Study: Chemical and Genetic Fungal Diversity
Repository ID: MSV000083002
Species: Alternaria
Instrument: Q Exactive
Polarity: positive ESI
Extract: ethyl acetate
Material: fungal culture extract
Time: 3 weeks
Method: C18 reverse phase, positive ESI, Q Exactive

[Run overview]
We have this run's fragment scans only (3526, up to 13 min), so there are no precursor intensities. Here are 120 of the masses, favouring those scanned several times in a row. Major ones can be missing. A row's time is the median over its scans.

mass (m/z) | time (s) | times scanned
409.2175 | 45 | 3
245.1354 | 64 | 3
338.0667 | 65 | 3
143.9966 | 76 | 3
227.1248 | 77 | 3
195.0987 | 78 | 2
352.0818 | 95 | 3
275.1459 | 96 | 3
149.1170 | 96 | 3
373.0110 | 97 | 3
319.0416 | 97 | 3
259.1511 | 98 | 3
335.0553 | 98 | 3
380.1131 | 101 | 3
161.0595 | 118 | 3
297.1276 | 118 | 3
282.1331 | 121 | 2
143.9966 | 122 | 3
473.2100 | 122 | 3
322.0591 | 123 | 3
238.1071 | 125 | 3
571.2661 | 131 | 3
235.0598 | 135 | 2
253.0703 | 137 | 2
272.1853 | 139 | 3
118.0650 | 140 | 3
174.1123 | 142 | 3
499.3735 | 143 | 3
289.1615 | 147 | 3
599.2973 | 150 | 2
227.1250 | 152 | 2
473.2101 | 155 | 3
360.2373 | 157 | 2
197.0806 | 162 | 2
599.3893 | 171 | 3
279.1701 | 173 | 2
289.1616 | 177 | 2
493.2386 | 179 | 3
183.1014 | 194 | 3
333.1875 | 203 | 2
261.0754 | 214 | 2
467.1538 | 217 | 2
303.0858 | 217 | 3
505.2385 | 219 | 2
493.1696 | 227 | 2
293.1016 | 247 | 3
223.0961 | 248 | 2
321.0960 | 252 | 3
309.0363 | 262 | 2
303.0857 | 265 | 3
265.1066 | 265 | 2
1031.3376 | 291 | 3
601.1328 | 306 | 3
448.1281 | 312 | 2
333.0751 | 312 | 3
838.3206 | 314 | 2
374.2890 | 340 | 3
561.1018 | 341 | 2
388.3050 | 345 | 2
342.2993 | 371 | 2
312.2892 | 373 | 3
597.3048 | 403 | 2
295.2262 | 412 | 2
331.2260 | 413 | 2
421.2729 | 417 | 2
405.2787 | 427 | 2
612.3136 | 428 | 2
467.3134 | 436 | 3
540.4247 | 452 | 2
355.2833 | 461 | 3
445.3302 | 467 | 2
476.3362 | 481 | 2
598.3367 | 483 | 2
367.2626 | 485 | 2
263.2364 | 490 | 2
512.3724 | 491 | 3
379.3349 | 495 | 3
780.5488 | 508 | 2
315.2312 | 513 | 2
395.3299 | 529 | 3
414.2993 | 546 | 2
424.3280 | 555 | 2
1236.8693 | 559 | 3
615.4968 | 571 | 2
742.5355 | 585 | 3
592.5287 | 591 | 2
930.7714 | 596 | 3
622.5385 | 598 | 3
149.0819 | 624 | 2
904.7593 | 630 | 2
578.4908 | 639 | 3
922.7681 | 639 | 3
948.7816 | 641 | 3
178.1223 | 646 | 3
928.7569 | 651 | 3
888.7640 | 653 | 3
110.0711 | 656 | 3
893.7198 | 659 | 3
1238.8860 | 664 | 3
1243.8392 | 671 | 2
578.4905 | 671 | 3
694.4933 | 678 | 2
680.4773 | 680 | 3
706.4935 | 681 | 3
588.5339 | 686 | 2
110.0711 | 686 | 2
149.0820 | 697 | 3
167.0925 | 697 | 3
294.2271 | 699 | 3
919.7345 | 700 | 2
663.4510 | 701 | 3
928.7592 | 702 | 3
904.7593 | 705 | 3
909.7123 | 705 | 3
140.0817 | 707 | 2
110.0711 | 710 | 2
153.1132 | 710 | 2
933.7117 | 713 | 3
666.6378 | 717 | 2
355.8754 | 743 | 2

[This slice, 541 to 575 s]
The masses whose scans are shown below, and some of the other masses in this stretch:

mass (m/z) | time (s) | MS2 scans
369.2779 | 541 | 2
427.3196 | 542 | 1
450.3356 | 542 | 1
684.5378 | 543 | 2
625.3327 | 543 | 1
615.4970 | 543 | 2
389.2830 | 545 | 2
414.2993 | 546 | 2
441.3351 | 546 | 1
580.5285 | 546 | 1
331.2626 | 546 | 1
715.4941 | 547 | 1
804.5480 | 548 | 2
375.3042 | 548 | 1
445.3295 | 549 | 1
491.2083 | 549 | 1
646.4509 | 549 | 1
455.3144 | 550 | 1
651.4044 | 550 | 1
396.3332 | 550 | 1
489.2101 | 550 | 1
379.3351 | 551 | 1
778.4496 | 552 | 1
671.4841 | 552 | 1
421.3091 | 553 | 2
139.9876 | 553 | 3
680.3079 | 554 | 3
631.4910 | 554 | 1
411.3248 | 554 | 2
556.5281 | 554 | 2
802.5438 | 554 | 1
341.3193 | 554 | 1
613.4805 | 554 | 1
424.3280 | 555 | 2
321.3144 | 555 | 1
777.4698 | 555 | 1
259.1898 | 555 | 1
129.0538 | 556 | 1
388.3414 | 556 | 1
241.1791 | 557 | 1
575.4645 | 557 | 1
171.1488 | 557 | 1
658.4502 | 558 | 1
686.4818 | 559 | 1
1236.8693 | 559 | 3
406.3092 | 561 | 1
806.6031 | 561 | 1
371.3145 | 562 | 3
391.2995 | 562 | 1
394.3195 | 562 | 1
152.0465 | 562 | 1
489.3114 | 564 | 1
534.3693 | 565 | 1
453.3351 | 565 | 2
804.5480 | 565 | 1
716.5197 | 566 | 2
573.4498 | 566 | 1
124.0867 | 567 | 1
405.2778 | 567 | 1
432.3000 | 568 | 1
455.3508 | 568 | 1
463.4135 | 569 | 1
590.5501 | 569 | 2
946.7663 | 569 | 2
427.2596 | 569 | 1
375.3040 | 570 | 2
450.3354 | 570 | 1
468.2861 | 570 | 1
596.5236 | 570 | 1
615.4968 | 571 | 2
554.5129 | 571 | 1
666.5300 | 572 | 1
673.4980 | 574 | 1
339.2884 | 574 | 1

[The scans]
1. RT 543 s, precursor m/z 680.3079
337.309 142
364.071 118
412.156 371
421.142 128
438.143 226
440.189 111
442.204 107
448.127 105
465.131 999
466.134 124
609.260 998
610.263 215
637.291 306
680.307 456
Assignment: No confident formula. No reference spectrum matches.

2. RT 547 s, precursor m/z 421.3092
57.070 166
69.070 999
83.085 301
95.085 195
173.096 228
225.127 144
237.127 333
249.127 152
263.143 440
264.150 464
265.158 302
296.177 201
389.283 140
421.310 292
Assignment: Ion formula probably C29H41O2+.
Annotated peaks: 421.310: precursor | 389.283: C28H37O+ | 296.177: C20H24O2+• | 265.158: C19H21O+ | 264.150: C19H20O+• | 263.143: C19H19O+ | 249.127: C18H17O+ | 237.127: C17H17O+ | 225.127: C16H17O+ | 173.096: C12H13O+ | 95.085: C7H11+ | 83.085: C6H11+ | 69.070: C5H9+ | 57.070: C4H9+

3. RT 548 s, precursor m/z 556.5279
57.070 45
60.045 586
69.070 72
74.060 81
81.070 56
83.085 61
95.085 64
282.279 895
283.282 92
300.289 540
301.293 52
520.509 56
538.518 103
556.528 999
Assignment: A weak lead: Cer 34:0;O3, C34H69NO4, [M+H]+.
Annotated peaks: 556.528: precursor | 538.518: C34H68NO3+ | 520.509: C34H66NO2+ | 300.289: C18H38NO2+ | 282.279: C18H36NO+ | 95.085: C7H11+ | 83.085: C6H11+ | 81.070: C6H9+ | 74.060: C3H8NO+ | 69.070: C5H9+ | 60.045: C2H6NO+ | 57.070: C4H9+

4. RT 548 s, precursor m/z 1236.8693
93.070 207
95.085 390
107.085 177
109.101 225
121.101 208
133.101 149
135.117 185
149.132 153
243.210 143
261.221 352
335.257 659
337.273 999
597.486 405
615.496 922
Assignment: Fragments with one fitting formula: 149.132 C11H17+, 135.117 C10H15+, 133.101 C10H13+, 121.101 C9H13+, 109.101 C8H13+, 107.085 C8H11+, 95.085 C7H11+, 93.070 C7H9+. No confident formula. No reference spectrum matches.

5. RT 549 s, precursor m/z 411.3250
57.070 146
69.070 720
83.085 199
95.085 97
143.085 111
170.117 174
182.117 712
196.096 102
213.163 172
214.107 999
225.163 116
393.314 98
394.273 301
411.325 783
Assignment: Ion formula C28H43O2+; adduct and structure open. This scan alone may not settle the call. Much of the strong signal is not assigned to this ion.

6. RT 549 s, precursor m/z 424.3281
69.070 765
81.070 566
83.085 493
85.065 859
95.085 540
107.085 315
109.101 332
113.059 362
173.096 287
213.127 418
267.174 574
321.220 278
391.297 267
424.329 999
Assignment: Ion formula probably C29H43O2+. What was isolated is the M+1 isotope of that ion.

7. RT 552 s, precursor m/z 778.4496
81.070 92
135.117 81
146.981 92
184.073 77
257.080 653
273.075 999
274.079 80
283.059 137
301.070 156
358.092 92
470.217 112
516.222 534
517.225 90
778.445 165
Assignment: Fragments with one fitting formula: 135.117 C10H15+, 81.070 C6H9+. No confident formula. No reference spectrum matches.

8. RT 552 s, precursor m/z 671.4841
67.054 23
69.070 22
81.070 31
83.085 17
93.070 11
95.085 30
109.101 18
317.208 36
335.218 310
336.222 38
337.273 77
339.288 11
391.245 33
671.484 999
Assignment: Ion formula probably C39H68NaO7+.
Annotated peaks: 671.484: precursor | 391.245: C21H36NaO5+ | 337.273: C21H37O3+ | 335.218: C18H32NaO4+ | 317.208: C18H30NaO3+ | 109.101: C8H13+ | 95.085: C7H11+ | 83.085: C6H11+ | 81.070: C6H9+ | 69.070: C5H9+ | 67.054: C5H7+

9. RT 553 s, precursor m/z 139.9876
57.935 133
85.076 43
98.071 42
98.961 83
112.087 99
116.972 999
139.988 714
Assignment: Reads as nickel adduct ion (NiC4H6N2+).

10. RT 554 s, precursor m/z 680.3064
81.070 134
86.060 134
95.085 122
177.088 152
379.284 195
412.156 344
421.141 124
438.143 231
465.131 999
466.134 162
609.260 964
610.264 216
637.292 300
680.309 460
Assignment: Fragments with one fitting formula: 95.085 C7H11+, 86.060 C4H8NO+, 81.070 C6H9+. No confident formula. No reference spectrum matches.

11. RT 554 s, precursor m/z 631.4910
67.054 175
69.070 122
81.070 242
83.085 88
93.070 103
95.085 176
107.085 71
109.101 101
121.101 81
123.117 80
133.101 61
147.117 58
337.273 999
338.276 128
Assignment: Ion formula probably C39H67O6+.
Annotated peaks: 337.273: C21H37O3+ | 147.117: C11H15+ | 133.101: C10H13+ | 123.117: C9H15+ | 121.101: C9H13+ | 109.101: C8H13+ | 107.085: C8H11+ | 95.085: C7H11+ | 93.070: C7H9+ | 83.085: C6H11+ | 81.070: C6H9+ | 69.070: C5H9+ | 67.054: C5H7+

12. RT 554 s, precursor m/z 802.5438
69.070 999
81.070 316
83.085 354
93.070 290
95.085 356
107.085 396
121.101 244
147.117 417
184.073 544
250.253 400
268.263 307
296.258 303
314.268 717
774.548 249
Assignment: Neutral losses: CO to 774.548. Fragments with one fitting formula: 147.117 C11H15+, 121.101 C9H13+, 107.085 C8H11+, 95.085 C7H11+, 93.070 C7H9+, 83.085 C6H11+, 81.070 C6H9+, 69.070 C5H9+. No confident formula. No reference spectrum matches.

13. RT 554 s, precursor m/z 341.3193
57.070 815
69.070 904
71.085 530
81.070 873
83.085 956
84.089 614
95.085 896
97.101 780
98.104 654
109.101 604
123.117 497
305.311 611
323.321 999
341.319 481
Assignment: Ion formula C25H41+; adduct and structure open. This scan alone may not settle the call.
Annotated peaks: 341.319: precursor | 123.117: C9H15+ | 109.101: C8H13+ | 97.101: C7H13+ | 95.085: C7H11+ | 83.085: C6H11+ | 81.070: C6H9+ | 71.085: C5H11+ | 69.070: C5H9+ | 57.070: C4H9+

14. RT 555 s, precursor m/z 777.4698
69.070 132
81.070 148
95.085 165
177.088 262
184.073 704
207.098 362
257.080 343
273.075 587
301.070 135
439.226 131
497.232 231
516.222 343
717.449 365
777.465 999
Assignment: Neutral losses: C2H4O2 to 717.449. Fragments with one fitting formula: 95.085 C7H11+, 81.070 C6H9+, 69.070 C5H9+. No confident formula. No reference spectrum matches.

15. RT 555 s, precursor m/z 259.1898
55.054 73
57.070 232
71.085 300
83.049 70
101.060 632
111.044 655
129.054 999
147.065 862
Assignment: Likely Mono(2-ethylhexyl) adipate, CCCCC(CC)COC(=O)CCCCC(=O)O or a close isomer (C14H26O4, [M+H]+). Class: Fatty Acyls.
Structure candidates for C14H26O4 [M+H]+, most likely first: Mono(2-ethylhexyl) adipate, CCCCC(CC)COC(=O)CCCCC(=O)O 0.40 | Diisobutyl adipate, CC(C)COC(=O)CCCCC(=O)OCC(C)C 0.04 | something else 0.56
Annotated peaks: 147.065: C6H11O4+ | 129.054: C6H9O3+ | 111.044: C6H7O2+ | 101.060: C5H9O2+ | 83.049: C5H7O+ | 71.085: C5H11+ | 57.070: C4H9+ | 55.054: C4H7+

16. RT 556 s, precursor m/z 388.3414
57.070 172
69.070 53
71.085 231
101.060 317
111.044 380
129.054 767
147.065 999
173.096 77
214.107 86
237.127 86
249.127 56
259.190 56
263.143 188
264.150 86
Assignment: [M+NH4]+ of C22H42O4, probably Di(2-ethylhexyl) adipate, CCCCC(CC)COC(=O)CCCCC(=O)OCC(CC)CCCC. Class: Fatty Acyls.
Structure candidates for C22H42O4 [M+NH4]+, most likely first: Di(2-ethylhexyl) adipate, CCCCC(CC)COC(=O)CCCCC(=O)OCC(CC)CCCC 0.89 | something else 0.11
Annotated peaks: 259.190: C14H27O4+ (piece *OC(=O)CCCCC(=O)OCC(CC)CCCC) | 147.065: C6H11O4+ | 129.054: C6H9O3+ | 111.044: C6H7O2+ | 101.060: C5H9O2+ | 71.085: C5H11+ | 69.070: C5H9+ | 57.070: C4H9+ (piece *CCCC)

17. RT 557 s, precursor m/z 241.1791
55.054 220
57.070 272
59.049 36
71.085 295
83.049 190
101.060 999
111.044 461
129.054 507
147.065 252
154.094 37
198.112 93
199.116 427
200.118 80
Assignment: Appears at about the same time as scan 15, and together they fit one molecule, C14H26O4, as [M+H]+ there and [M+H-H2O]+ here. Tentatively Mono(2-ethylhexyl) adipate, CCCCC(CC)COC(=O)CCCCC(=O)O or a related isomer (C14H26O4, [M+H-H2O]+).
Annotated peaks: 129.054: C6H9O3+ | 111.044: C6H7O2+ | 101.060: C5H9O2+ | 83.049: C5H7O+ | 71.085: C5H11+ | 57.070: C4H9+ | 55.054: C4H7+

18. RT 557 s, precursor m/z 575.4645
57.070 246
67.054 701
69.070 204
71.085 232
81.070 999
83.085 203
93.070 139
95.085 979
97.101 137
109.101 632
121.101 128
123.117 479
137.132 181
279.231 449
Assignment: Ion formula probably C36H63O5+.
Annotated peaks: 279.231: C18H31O2+ | 137.132: C10H17+ | 123.117: C9H15+ | 121.101: C9H13+ | 109.101: C8H13+ | 97.101: C7H13+ | 95.085: C7H11+ | 93.070: C7H9+ | 83.085: C6H11+ | 81.070: C6H9+ | 71.085: C5H11+ | 69.070: C5H9+ | 67.054: C5H7+ | 57.070: C4H9+

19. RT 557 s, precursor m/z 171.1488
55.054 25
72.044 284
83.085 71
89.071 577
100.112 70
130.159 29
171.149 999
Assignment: Tentatively 3-Cyclohexyl-1,1-dimethylurea, CN(C)C(=O)NC1CCCCC1 (C9H18N2O, [M+H]+).
Structure candidates for C9H18N2O [M+H]+, most likely first: 3-Cyclohexyl-1,1-dimethylurea, CN(C)C(=O)NC1CCCCC1 0.52 | something else 0.48
Annotated peaks: 171.149: precursor | 100.112: C6H14N+ | 89.071: C3H9N2O+ | 83.085: C6H11+ | 72.044: C3H6NO+ | 55.054: C4H7+

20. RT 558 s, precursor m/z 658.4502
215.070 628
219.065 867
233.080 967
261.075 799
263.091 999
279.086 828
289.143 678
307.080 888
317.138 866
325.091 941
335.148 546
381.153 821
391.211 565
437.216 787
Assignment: Ion formula probably C35H64NO10+.
Annotated peaks: 335.148: C18H23O6+ | 325.091: C15H17O8+ | 317.138: C18H21O5+ | 307.080: C15H15O7+ | 289.143: C17H21O4+ | 279.086: C14H15O6+ | 263.091: C14H15O5+ | 261.075: C14H13O5+ | 233.080: C13H13O4+ | 219.065: C12H11O4+ | 215.070: C13H11O3+

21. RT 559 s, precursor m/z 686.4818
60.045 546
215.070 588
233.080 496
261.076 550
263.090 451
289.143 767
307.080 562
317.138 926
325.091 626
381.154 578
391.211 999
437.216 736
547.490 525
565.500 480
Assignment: Fragments with one fitting formula: 60.045 C2H6NO+. No confident formula. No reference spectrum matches.

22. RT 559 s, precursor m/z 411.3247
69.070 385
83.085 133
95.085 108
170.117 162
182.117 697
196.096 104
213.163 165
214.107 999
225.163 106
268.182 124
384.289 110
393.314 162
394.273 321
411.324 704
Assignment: Ion formula C28H43O2+; adduct and structure open. This scan alone may not settle the call. Much of the strong signal is not assigned to this ion.

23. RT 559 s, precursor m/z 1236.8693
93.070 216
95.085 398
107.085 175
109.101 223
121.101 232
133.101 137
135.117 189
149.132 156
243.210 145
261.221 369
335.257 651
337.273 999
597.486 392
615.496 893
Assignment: Fragments with one fitting formula: 149.132 C11H17+, 135.117 C10H15+, 133.101 C10H13+, 121.101 C9H13+, 109.101 C8H13+, 107.085 C8H11+, 95.085 C7H11+, 93.070 C7H9+. No confident formula. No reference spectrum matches.

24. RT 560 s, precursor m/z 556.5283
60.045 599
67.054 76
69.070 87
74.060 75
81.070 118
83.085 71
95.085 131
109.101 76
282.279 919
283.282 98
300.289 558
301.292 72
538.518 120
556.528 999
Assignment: A weak lead: Cer 34:0;O3, C34H69NO4, [M+H]+.
Annotated peaks: 556.528: precursor | 538.518: C34H68NO3+ | 300.289: C18H38NO2+ | 282.279: C18H36NO+ | 109.101: C8H13+ | 95.085: C7H11+ | 83.085: C6H11+ | 81.070: C6H9+ | 74.060: C3H8NO+ | 69.070: C5H9+ | 67.054: C5H7+ | 60.045: C2H6NO+

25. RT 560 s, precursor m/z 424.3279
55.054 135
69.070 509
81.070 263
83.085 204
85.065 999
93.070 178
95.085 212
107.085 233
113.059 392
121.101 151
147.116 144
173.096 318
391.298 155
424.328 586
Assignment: Fragments with one fitting formula: 147.116 C11H15+, 121.101 C9H13+, 113.059 C6H9O2+, 107.085 C8H11+, 95.085 C7H11+, 93.070 C7H9+, 85.065 C5H9O+, 83.085 C6H11+, 81.070 C6H9+, 69.070 C5H9+, 55.054 C4H7+. No confident formula. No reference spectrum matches.

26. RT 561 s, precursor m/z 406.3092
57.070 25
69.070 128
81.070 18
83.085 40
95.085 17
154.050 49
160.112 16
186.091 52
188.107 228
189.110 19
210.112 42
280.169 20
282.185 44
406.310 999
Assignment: Ion formula probably C28H40NO+. Another ion of the same compound would help confirm this.
Annotated peaks: 406.310: precursor | 282.185: C19H24NO+ | 280.169: C19H22NO+ | 188.107: C12H14NO+ | 186.091: C12H12NO+ | 160.112: C11H14N+ | 95.085: C7H11+ | 83.085: C6H11+ | 81.070: C6H9+ | 69.070: C5H9+ | 57.070: C4H9+

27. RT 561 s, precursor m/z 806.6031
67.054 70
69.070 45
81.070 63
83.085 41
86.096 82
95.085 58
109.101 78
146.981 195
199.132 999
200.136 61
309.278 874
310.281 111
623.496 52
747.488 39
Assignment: Ion formula probably C47H85NO7P+. The call may need more than this one scan.
Annotated peaks: 309.278: C20H37O2+ | 199.132: C11H19O3+ | 109.101: C8H13+ | 95.085: C7H11+ | 86.096: C5H12N+ | 83.085: C6H11+ | 81.070: C6H9+ | 69.070: C5H9+ | 67.054: C5H7+

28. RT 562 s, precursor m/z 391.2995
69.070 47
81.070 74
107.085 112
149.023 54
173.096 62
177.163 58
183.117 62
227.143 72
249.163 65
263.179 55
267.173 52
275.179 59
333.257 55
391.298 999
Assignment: Ion formula probably C28H39O+. Another ion of the same compound would help confirm this.
Annotated peaks: 391.298: precursor | 333.257: C25H33+ | 275.179: C21H23+ | 267.173: C19H23O+ | 263.179: C20H23+ | 249.163: C19H21+ | 227.143: C16H19O+ | 183.117: C14H15+ | 177.163: C13H21+ | 173.096: C12H13O+ | 107.085: C8H11+ | 81.070: C6H9+ | 69.070: C5H9+

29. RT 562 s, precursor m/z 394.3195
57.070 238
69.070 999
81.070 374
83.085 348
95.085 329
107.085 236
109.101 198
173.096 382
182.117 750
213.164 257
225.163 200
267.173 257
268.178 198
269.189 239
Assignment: Fragments with one fitting formula: 109.101 C8H13+, 107.085 C8H11+, 95.085 C7H11+, 83.085 C6H11+, 81.070 C6H9+, 69.070 C5H9+, 57.070 C4H9+. No confident formula. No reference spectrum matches.

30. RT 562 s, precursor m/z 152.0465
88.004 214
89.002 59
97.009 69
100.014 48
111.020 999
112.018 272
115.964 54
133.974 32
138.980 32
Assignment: Candidate ion formulas, none certain: C9H7NNa+ 0.09. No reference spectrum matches.

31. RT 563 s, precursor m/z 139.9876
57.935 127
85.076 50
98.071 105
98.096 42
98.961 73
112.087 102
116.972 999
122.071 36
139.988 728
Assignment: No confident formula. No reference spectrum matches.

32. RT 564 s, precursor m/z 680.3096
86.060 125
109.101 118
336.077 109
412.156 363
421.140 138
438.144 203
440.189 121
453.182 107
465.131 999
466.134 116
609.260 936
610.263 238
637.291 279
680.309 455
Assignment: Candidate ion formulas, none certain: C30H50NO16+ 0.82. Assuming C30H50NO16+: assigned product ions: 453.182 C15H33O15+, 438.144 C13H28NO15+, 336.077 C8H18NO13+, 109.101 C8H13+, 86.060 C4H8NO+. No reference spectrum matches.

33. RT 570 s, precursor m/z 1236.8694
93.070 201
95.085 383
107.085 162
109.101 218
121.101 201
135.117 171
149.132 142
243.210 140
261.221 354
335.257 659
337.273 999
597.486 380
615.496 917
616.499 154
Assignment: Fragments with one fitting formula: 149.132 C11H17+, 135.117 C10H15+, 121.101 C9H13+, 109.101 C8H13+, 107.085 C8H11+, 95.085 C7H11+, 93.070 C7H9+. No confident formula. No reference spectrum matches.

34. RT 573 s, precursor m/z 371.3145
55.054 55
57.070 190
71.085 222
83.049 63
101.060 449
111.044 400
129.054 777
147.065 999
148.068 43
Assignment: C22H42O4, seen as [M+H]+. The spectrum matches Di(2-ethylhexyl) adipate, CCCCC(CC)COC(=O)CCCCC(=O)OCC(CC)CCCC (MSI level 2). Belongs to Lipids and lipid-like molecules > Fatty Acyls.
Annotated peaks: 147.065: C6H11O4+ | 129.054: C6H9O3+ | 111.044: C6H7O2+ | 101.060: C5H9O2+ | 71.085: C5H11+ | 57.070: C4H9+ (piece *CCCC) | 55.054: C4H7+

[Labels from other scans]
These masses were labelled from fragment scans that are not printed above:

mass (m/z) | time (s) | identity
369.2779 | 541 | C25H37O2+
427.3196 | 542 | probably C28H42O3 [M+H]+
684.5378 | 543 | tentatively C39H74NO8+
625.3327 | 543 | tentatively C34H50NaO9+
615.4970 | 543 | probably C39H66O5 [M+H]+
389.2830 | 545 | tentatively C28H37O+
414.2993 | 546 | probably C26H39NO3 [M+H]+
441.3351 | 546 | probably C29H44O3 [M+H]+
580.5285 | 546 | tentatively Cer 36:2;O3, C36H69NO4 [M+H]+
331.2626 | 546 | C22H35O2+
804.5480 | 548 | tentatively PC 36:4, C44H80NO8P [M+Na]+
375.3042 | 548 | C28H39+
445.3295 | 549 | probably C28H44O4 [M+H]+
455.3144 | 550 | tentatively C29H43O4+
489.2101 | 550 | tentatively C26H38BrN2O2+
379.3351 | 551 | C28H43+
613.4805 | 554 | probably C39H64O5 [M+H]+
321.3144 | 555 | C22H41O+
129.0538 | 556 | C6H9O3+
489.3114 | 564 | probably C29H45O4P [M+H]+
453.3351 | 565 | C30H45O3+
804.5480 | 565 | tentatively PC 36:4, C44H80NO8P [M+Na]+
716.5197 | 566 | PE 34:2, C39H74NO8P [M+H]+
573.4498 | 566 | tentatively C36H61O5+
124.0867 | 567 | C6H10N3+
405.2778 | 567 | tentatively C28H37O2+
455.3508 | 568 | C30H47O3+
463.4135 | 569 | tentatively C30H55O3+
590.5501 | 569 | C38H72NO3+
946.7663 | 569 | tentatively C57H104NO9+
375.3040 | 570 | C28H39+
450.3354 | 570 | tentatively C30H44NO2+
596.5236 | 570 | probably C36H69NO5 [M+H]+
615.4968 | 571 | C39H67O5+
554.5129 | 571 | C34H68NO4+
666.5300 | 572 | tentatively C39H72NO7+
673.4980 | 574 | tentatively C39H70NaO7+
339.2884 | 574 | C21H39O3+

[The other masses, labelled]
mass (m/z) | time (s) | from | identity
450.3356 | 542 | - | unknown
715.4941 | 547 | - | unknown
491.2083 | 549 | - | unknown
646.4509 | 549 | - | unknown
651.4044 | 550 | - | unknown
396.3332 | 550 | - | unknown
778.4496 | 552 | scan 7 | unknown
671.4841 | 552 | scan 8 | tentatively C39H68NaO7+
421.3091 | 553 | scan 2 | tentatively C29H41O2+
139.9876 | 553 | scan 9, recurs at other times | probably a nickel adduct ion (perhaps background, or a peak's tail)
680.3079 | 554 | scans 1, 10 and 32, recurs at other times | unknown (perhaps background, or a peak's tail)
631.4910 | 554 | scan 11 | tentatively C39H67O6+
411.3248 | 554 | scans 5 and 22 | probably C28H43O2+ (the spectrum may be mixed)
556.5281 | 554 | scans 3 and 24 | tentatively Cer 34:0;O3, C34H69NO4 [M+H]+
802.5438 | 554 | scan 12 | unknown
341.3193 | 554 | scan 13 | probably C25H41+
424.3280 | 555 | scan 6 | perhaps an isotope peak of C29H43O2+
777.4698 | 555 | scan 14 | unknown
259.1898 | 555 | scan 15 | likely Mono(2-ethylhexyl) adipate or an isomer, C14H26O4 [M+H]+, usually a lab contaminant
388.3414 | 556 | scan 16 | likely Di(2-ethylhexyl) adipate, C22H42O4 [M+NH4]+, usually a lab contaminant
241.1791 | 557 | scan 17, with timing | probably [M+H-H2O]+ of the molecule that gives 259.1898 (likely Mono(2-ethylhexyl) adipate or an isomer), usually a lab contaminant
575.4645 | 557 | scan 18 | tentatively C36H63O5+
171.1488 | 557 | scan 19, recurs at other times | tentatively 3-Cyclohexyl-1,1-dimethylurea, C9H18N2O [M+H]+ (perhaps background, or a peak's tail)
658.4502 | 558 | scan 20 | tentatively C35H64NO10+
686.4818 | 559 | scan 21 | unknown
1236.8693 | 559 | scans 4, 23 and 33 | unknown
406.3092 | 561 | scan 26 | tentatively C28H40NO+
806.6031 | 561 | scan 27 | tentatively C47H85NO7P+
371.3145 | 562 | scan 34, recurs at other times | putatively Di(2-ethylhexyl) adipate, C22H42O4 [M+H]+, usually a lab contaminant (perhaps background, or a peak's tail)
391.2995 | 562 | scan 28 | tentatively C28H39O+
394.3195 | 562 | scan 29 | unknown
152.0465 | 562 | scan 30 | unknown
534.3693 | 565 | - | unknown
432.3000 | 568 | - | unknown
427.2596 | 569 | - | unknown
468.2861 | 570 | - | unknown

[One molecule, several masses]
- At 555 s, 2 masses probably come from one molecule, likely Mono(2-ethylhexyl) adipate or an isomer (C14H26O4), usually a lab contaminant: 259.1898 [M+H]+ and 241.1791 [M+H-H2O]+.